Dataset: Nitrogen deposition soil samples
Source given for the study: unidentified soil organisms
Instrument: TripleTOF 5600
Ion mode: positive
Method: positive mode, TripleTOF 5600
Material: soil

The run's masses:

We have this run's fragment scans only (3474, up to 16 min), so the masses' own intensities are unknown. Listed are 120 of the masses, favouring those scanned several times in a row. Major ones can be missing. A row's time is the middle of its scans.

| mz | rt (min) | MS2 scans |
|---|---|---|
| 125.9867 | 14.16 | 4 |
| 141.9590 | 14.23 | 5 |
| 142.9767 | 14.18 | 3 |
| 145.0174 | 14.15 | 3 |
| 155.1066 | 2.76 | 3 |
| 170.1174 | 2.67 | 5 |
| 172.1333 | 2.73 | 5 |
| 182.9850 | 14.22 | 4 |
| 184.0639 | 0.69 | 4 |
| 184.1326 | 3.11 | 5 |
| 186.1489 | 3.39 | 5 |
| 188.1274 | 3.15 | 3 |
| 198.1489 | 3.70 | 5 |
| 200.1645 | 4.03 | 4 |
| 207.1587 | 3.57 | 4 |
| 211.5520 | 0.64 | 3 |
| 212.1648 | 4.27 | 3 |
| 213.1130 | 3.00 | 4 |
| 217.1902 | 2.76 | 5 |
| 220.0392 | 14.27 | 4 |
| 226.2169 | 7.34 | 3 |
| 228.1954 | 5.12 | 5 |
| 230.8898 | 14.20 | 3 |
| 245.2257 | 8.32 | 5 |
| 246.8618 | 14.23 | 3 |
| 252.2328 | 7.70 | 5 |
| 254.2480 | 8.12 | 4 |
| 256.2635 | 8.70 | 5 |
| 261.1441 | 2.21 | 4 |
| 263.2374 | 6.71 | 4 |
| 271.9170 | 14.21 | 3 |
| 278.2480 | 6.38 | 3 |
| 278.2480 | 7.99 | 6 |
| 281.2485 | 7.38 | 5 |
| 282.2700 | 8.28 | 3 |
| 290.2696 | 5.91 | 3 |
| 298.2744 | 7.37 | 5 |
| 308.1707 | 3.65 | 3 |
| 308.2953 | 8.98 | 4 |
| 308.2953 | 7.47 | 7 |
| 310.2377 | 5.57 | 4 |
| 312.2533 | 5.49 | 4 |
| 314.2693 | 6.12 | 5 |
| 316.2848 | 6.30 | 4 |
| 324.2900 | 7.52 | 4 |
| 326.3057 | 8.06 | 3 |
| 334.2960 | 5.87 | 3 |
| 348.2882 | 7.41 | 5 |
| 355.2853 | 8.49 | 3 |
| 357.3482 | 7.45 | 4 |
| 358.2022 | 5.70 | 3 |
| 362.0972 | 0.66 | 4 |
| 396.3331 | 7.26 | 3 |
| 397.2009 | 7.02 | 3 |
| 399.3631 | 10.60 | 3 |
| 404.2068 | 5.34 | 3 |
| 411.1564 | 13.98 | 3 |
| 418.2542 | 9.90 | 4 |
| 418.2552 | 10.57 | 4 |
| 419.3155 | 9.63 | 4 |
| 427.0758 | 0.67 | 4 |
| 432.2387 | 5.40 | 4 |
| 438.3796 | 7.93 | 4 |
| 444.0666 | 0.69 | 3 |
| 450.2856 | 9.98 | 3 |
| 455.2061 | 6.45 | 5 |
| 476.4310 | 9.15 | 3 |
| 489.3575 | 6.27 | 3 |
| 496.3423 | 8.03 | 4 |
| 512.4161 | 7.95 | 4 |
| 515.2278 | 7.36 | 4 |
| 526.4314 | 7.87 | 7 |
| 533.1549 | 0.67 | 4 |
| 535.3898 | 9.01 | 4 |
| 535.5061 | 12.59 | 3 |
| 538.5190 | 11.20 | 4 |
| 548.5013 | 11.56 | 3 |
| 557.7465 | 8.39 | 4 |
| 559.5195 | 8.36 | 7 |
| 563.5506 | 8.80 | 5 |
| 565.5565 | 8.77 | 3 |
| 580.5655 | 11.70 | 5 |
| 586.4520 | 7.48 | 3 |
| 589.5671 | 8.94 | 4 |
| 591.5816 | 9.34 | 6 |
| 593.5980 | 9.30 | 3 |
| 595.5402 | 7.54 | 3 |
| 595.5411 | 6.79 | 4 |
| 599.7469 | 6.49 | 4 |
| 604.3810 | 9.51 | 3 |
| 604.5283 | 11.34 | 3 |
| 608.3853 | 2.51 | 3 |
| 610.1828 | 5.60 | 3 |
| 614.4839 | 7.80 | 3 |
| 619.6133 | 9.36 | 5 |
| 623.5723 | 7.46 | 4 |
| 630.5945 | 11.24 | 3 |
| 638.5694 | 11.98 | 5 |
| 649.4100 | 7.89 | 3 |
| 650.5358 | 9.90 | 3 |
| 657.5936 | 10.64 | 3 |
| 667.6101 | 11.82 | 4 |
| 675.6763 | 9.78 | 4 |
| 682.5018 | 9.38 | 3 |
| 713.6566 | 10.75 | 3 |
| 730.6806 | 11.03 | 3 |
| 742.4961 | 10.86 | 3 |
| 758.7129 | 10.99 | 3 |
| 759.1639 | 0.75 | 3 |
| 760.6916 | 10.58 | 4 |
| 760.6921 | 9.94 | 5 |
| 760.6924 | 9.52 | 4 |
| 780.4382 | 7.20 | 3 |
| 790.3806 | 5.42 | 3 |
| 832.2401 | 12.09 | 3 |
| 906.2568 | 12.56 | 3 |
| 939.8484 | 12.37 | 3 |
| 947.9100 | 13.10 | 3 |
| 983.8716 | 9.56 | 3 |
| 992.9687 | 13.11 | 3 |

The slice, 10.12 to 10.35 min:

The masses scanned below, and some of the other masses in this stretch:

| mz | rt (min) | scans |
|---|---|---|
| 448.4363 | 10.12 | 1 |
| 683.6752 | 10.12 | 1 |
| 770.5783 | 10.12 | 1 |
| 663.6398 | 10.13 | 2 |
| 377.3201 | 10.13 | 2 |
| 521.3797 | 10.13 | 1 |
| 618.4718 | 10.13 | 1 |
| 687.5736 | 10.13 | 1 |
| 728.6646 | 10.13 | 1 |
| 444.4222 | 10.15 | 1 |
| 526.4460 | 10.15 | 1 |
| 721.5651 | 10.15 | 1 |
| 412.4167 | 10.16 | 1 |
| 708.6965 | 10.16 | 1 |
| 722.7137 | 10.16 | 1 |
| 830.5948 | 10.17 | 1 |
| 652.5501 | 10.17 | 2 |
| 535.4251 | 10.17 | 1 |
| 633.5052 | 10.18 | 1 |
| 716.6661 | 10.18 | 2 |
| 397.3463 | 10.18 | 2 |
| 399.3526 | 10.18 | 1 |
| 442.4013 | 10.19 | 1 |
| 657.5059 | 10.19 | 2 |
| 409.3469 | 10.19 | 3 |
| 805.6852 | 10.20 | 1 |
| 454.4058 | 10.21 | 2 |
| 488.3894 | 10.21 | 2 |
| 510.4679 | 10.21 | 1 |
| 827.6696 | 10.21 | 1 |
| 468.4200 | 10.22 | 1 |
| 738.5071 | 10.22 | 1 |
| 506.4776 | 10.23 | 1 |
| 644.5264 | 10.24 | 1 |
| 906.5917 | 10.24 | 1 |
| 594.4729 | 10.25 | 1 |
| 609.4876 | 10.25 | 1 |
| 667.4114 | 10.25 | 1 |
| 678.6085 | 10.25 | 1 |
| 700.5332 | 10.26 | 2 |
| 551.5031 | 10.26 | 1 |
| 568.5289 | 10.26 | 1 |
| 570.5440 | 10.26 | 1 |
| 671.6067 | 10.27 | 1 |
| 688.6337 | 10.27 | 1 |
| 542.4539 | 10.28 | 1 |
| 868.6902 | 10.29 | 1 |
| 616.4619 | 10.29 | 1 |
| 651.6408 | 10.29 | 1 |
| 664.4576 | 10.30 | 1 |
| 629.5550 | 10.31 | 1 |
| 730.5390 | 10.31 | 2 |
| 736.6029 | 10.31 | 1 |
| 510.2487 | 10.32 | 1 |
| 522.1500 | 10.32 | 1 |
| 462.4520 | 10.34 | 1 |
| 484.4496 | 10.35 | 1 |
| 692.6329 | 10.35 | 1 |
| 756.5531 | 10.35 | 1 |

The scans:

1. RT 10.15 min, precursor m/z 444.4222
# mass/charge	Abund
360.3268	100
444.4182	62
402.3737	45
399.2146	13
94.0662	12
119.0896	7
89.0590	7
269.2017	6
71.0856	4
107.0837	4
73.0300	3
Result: Ion C30H54NO+, likely [M+H]+ of C30H53NO; structure open. (p = 0.71).
Structure candidates for C30H53NO [M+H]+, most likely first:
  0.23 CCCCCCCCCCCCCCCCCC(=O)Nc1c(C(C)C)cccc1C(C)C (in silico)
  0.77 something else
Peak assignments:
  444.4182 = C30H54NO+ precursor
  402.3737 = C27H48NO+
  360.3268 = C24H42NO+
  94.0662 = C6H8N+
  71.0856 = C5H11+

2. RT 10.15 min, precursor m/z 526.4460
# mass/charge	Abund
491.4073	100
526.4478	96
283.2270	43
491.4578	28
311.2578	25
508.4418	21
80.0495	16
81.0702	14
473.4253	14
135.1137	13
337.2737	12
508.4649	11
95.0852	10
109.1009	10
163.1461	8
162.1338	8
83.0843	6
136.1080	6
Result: Level 3: DG 28:2 | C31H56O5 | [M+NH4]+.
Peak assignments:
  526.4478 = C31H60NO5+ precursor
  491.4073 = C31H55O4+
  473.4253 = C31H55NO2+•
  337.2737 = C21H37O3+
  311.2578 = C19H35O3+
  283.2270 = C17H31O3+
  109.1009 = C8H13+
  95.0852 = C7H11+
  83.0843 = C6H11+
  81.0702 = C6H9+
  80.0495 = C5H6N+

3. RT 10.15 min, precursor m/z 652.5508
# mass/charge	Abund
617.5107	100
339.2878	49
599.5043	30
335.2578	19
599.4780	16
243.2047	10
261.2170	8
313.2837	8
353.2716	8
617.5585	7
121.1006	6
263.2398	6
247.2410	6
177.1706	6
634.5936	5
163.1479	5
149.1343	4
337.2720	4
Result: Tentative composition C39H74NO6+.
Peak assignments:
  617.5107 = C39H69O5+
  599.5043 = C39H67O4+
  339.2878 = C21H39O3+
  337.2720 = C21H37O3+
  335.2578 = C21H35O3+
  247.2410 = C18H31+
  163.1479 = C12H19+
  121.1006 = C9H13+

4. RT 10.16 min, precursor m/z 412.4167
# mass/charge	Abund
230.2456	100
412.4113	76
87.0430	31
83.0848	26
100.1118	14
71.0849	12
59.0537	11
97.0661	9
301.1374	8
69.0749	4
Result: Tentative composition C26H54NO2+.

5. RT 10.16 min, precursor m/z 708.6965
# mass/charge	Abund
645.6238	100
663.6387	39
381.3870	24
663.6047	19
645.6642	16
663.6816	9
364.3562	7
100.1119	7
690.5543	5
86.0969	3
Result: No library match. Tentative formulas, best first: C49H90NO+ 0.22. Mass differences fit C2H7N to 663.6387. Low-mass fragments fit 100.1119 C6H14N+.

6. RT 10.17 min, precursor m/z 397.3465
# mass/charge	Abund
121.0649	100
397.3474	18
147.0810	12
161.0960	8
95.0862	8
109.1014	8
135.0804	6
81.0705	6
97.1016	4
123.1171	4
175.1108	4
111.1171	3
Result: Ion C28H45O+, likely [M+H]+ of C28H44O; structure open. (p = 0.75).
Structure candidates for C28H44O [M+H]+, most likely first:
  0.10 CC(C)C(C)CCC(C)C1CCC2C3CCC4=CC(=O)C=CC4(C)C3CCC12C (in silico)
  0.06 CCC(CCC(C)C1CCC2C1CCC1C2CCC2=CC(=O)C=CC21C)C(C)C
  0.84 something else
Peak assignments:
  397.3474 = C28H45O+ precursor
  161.0960 = C11H13O+
  147.0810 = C10H11O+
  135.0804 = C9H11O+
  123.1171 = C9H15+
  121.0649 = C8H9O+
  109.1014 = C8H13+
  97.1016 = C7H13+
  95.0862 = C7H11+
  81.0705 = C6H9+

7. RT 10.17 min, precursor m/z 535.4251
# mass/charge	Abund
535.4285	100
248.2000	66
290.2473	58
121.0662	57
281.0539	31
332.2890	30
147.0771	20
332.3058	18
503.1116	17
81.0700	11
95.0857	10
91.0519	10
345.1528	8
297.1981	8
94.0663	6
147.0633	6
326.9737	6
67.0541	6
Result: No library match. Formula: undetermined. Low-mass fragments fit 95.0857 C7H11+, 94.0663 C6H8N+, 81.0700 C6H9+, 67.0541 C5H7+.

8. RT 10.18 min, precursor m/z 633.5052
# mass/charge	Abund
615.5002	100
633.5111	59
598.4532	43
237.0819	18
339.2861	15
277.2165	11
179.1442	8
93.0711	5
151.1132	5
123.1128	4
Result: Tentative composition C39H69O6+. Another ion of the same compound would help confirm this. (p = 0.62).
Peak assignments:
  633.5111 = C39H69O6+ precursor
  615.5002 = C39H67O5+
  277.2165 = C18H29O2+
  179.1442 = C12H19O+
  93.0711 = C7H9+

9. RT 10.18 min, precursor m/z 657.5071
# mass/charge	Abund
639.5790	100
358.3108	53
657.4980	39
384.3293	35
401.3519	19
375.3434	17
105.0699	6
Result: Ion formula C39H70NaO6+; adduct and structure open. Another ion of the same compound would help confirm this. Some main peaks are unassigned, so the spectrum may be mixed.

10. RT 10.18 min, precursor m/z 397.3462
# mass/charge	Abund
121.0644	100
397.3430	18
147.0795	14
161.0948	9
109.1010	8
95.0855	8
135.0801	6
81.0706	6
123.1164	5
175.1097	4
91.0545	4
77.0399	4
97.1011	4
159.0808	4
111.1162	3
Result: Ion C28H45O+, likely [M+H]+ of C28H44O; structure open. (p = 0.75).
Structure candidates for C28H44O [M+H]+, most likely first:
  0.10 CC(C)C(C)CCC(C)C1CCC2C3CCC4=CC(=O)C=CC4(C)C3CCC12C (in silico)
  0.06 CCC(CCC(C)C1CCC2C1CCC1C2CCC2=CC(=O)C=CC21C)C(C)C
  0.84 something else
Peak assignments:
  397.3430 = C28H45O+ precursor
  161.0948 = C11H13O+
  147.0795 = C10H11O+
  135.0801 = C9H11O+
  123.1164 = C9H15+
  121.0644 = C8H9O+
  109.1010 = C8H13+
  95.0855 = C7H11+
  81.0706 = C6H9+

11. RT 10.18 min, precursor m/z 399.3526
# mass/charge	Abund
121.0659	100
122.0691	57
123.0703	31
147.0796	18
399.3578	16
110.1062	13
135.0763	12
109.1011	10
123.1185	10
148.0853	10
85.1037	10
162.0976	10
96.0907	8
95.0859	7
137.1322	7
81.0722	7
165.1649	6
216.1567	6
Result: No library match. Formula: undetermined. Low-mass fragments fit 165.1649 C12H21+, 137.1322 C10H17+, 121.0659 C8H9O+, 109.1011 C8H13+, 95.0859 C7H11+.

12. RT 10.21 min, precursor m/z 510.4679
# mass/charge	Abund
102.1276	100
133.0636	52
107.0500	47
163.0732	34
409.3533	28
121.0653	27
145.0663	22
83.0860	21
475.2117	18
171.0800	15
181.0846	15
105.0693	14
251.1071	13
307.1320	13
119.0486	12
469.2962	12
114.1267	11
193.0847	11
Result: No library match. Tentative formulas, best first: C35H60NO+ 0.75. Top candidate: [M+H]+ of C35H59NO. If C35H60NO+: peaks explained: 171.0800 C12H11O+, 133.0636 C9H9O+, 121.0653 C8H9O+, 119.0486 C8H7O+, 114.1267 C7H16N+, 107.0500 C7H7O+, 105.0693 C8H9+, 102.1276 C6H16N+, 83.0860 C6H11+.

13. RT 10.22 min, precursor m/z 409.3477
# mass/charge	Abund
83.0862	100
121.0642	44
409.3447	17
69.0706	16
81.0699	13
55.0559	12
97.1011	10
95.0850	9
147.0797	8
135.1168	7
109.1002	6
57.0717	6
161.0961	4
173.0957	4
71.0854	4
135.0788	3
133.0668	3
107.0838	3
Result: Tentatively CCC(C=CC(C)C1CCC2C3CCC4=CC(=O)C=CC4(C)C3CCC12C)C(C)C (C29H44O, [M+H]+). (p = 0.58). Likely class: Steroids and steroid derivatives.
Structure candidates for C29H44O [M+H]+, most likely first:
  0.58 CCC(C=CC(C)C1CCC2C3CCC4=CC(=O)C=CC4(C)C3CCC12C)C(C)C
  0.06 CCC(C=CC(C)C1CCC2C3CC(=O)C4=CC=CCC4(C)C3CCC12C)C(C)C
  0.05 CCC(C=CC(C)C1CCC2C3CCC4=CC=CC(=O)C4(C)C3CCC12C)C(C)C
  0.31 something else
Peak assignments:
  409.3447 = C29H45O+ precursor
  161.0961 = C11H13O+
  147.0797 = C10H11O+
  135.1168 = C10H15+
  121.0642 = C8H9O+
  109.1002 = C8H13+
  97.1011 = C7H13+
  95.0850 = C7H11+
  83.0862 = C6H11+
  81.0699 = C6H9+
  69.0706 = C5H9+

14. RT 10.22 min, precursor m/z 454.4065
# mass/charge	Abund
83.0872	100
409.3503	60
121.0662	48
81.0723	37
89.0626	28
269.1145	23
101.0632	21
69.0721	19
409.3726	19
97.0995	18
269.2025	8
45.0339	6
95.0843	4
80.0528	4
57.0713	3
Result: Tentative composition C31H52NO+. A better scan would help confirm this. Some main peaks are unassigned, so the spectrum may be mixed.

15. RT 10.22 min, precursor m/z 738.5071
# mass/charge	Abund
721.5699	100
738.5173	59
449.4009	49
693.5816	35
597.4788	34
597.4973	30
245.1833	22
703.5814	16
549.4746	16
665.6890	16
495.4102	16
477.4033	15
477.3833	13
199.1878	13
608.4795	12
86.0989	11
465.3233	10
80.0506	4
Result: Tentative composition C41H73NO8P+.

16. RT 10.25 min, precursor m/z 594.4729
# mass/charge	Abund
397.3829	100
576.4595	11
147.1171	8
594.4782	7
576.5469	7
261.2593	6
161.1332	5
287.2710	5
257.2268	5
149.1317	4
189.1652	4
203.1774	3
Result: Daucosterol, CCC(CCC(C)C1CCC2C3CC=C4CC(OC5OC(CO)C(O)C(O)C5O)CCC4(C)C3CCC12C)C(C)C or a close isomer (C35H60O6, [M+NH4]+). (p = 0.93).
Structure candidates for C35H60O6 [M+NH4]+, most likely first:
  0.44 Daucosterol, CCC(CCC(C)C1CCC2C3CC=C4CC(OC5OC(CO)C(O)C(O)C5O)CCC4(C)C3CCC12C)C(C)C
  0.10 CCC(CCC(C)C1CCC2C3CC=C4CC(OC5C(O)C(O)OC(CO)C5O)CCC4(C)C3CCC12C)C(C)C
  0.09 CCC(CCC(C)C1CCC2CC3CC=C4C(OC5OC(CO)C(O)C(O)C5O)CCCC4(C)C3CC21C)C(C)C
  0.07 CCC(CCC(C)C1CCC2(C)C3CC=C4CC(OC5OC(CO)C(O)C(O)C5O)CCC4C3CCC12C)C(C)C
  0.05 CCC(CCC(C)C1CCC2C3CC=C4C(OC5OC(CO)C(O)C(O)C5O)CCCC4(C)C3CCC12C)C(C)C
  0.25 something else
Peak assignments:
  594.4782 = C35H64NO6+ precursor
  576.4595 = C35H62NO5+
  397.3829 = C29H49+
  261.2593 = C19H33+
  257.2268 = C19H29+
  161.1332 = C12H17+
  149.1317 = C11H17+
  147.1171 = C11H15+

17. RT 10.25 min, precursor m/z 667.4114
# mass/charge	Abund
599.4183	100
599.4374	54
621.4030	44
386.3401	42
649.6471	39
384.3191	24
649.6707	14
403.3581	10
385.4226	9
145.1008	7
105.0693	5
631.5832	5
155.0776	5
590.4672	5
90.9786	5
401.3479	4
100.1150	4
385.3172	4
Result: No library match. Formula: undetermined. Mass differences fit CH2O2 to 621.4030. Low-mass fragments fit 145.1008 C11H13+.

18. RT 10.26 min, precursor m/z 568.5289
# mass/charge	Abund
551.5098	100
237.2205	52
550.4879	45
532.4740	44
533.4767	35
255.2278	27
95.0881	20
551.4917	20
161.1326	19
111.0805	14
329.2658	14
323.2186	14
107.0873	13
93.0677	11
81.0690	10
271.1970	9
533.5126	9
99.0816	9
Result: Tentative composition C35H70NO4+.

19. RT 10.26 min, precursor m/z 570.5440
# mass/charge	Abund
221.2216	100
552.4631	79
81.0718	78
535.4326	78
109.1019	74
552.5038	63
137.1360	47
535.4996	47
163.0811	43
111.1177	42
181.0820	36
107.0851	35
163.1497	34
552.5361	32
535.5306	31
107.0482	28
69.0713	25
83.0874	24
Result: Tentative composition C35H72NO4+. Some main peaks are unassigned, so the spectrum may be mixed.

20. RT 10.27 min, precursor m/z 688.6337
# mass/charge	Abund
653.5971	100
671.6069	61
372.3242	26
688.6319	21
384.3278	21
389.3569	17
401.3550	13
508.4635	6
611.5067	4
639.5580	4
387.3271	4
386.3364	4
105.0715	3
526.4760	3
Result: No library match. Formula: undetermined. Mass differences fit NH3 to 671.6069, H2O + NH3 to 653.5971.

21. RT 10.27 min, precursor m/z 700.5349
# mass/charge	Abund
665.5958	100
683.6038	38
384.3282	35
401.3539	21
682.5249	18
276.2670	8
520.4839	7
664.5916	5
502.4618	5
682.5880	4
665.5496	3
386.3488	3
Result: Tentative composition C39H74NO9+. Some main peaks are unassigned, so the spectrum may be mixed.

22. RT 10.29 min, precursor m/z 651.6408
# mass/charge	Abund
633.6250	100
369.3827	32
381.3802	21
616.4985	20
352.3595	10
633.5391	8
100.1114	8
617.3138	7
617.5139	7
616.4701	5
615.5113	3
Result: Ion C41H83N2O3+, likely [M+H]+ of C41H82N2O3; structure open. (p = 0.94).
Peak assignments:
  633.6250 = C41H81N2O2+
  369.3827 = C23H49N2O+
  352.3595 = C23H46NO+
  100.1114 = C6H14N+

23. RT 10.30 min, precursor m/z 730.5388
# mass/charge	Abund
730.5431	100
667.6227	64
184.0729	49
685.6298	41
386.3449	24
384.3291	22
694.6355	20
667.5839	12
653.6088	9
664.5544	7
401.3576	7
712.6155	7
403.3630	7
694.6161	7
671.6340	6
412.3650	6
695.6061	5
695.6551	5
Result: phosphatidylcholine; PC 32:2; C40H76NO8P; [M+H]+.
Peak assignments:
  730.5431 = C40H77NO8P+ precursor
  386.3449 = C26H44NO+
  384.3291 = C26H42NO+
  184.0729 = C5H15NO4P+

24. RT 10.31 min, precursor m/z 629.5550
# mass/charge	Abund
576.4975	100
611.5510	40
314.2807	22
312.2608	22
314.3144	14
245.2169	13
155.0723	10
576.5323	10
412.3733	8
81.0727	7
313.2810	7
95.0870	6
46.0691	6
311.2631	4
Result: Tentative composition C37H74NO6+. What was isolated is the M+1 isotope of that ion. (p = 0.69)

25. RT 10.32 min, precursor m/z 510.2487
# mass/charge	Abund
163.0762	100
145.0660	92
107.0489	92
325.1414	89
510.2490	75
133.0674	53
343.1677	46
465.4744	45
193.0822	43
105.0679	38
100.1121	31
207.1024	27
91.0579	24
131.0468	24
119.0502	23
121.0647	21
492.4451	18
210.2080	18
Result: Ion formula C29H36NO7+; adduct and structure open. (p = 0.98). Likely class: Benzene and substituted derivatives.
Peak assignments:
  510.2490 = C29H36NO7+ precursor
  343.1677 = C24H23O2+
  325.1414 = C20H21O4+
  207.1024 = C12H15O3+
  163.0762 = C10H11O2+
  145.0660 = C10H9O+
  121.0647 = C8H9O+
  119.0502 = C8H7O+
  107.0489 = C7H7O+

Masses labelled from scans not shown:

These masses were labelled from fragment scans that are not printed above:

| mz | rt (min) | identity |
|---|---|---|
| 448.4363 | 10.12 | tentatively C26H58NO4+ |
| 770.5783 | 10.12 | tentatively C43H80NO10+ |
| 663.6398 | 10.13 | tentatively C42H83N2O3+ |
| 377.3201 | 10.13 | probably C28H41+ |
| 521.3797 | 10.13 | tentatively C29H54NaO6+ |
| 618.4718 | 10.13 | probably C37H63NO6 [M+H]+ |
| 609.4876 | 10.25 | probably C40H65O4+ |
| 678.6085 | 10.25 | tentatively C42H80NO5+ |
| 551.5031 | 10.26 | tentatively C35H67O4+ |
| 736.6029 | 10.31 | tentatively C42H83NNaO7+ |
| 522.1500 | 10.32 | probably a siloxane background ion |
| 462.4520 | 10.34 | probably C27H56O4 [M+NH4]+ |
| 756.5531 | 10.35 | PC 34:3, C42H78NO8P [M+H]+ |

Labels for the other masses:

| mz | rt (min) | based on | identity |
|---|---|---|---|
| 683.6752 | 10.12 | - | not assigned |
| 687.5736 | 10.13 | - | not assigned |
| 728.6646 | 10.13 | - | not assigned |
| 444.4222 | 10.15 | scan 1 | probably C30H53NO [M+H]+ |
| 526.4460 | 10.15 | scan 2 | DG 28:2, C31H56O5 [M+NH4]+ |
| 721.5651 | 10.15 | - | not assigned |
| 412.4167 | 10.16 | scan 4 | tentatively C26H54NO2+ |
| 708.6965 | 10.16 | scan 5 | not assigned |
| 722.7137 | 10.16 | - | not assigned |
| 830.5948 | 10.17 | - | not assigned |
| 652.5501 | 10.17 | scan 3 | tentatively C39H74NO6+ |
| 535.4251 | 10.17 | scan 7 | not assigned |
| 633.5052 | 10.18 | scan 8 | tentatively C39H69O6+ |
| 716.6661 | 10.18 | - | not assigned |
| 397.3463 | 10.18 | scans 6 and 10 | probably C28H44O [M+H]+ |
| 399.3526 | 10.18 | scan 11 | not assigned |
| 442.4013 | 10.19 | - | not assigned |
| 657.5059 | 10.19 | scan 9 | probably C39H70NaO6+ (the spectrum may be mixed) |
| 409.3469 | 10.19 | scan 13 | tentatively CCC(C=CC(C)C1CCC2C3CCC4=CC(=O)C=CC4(C)C3CCC12C)C(C)C, C29H44O [M+H]+ |
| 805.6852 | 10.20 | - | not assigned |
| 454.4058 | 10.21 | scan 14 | tentatively C31H52NO+ (the spectrum may be mixed) |
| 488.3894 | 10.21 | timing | probably [M+2Na-H]+ of the molecule that gives 444.4222 (C30H53NO) |
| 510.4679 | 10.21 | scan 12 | not assigned |
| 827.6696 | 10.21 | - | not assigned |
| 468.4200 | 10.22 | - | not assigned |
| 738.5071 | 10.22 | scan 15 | tentatively C41H73NO8P+ |
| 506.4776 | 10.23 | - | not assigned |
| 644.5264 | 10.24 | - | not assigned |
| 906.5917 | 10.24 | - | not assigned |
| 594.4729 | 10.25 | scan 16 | Daucosterol or an isomer, C35H60O6 [M+NH4]+ |
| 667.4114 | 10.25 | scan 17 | not assigned |
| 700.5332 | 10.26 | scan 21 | tentatively C39H74NO9+ (the spectrum may be mixed) |
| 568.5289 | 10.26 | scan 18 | tentatively C35H70NO4+ |
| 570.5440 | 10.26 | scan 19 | tentatively C35H72NO4+ (the spectrum may be mixed) |
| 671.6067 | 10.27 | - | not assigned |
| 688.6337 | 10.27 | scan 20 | not assigned |
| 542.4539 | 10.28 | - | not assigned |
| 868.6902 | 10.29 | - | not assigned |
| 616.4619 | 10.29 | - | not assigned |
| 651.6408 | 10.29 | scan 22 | probably C41H82N2O3 [M+H]+ |
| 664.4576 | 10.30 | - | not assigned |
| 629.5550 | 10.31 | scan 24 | perhaps an isotope peak of C37H74NO6+ |
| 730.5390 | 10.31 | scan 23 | PC 32:2, C40H76NO8P [M+H]+ |
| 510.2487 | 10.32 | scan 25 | C29H36NO7+ |
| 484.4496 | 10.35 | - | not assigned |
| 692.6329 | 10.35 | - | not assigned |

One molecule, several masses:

- At 10.15 min, 2 masses probably come from one molecule, C30H53NO: 444.4222 [M+H]+ and 488.3894 [M+2Na-H]+.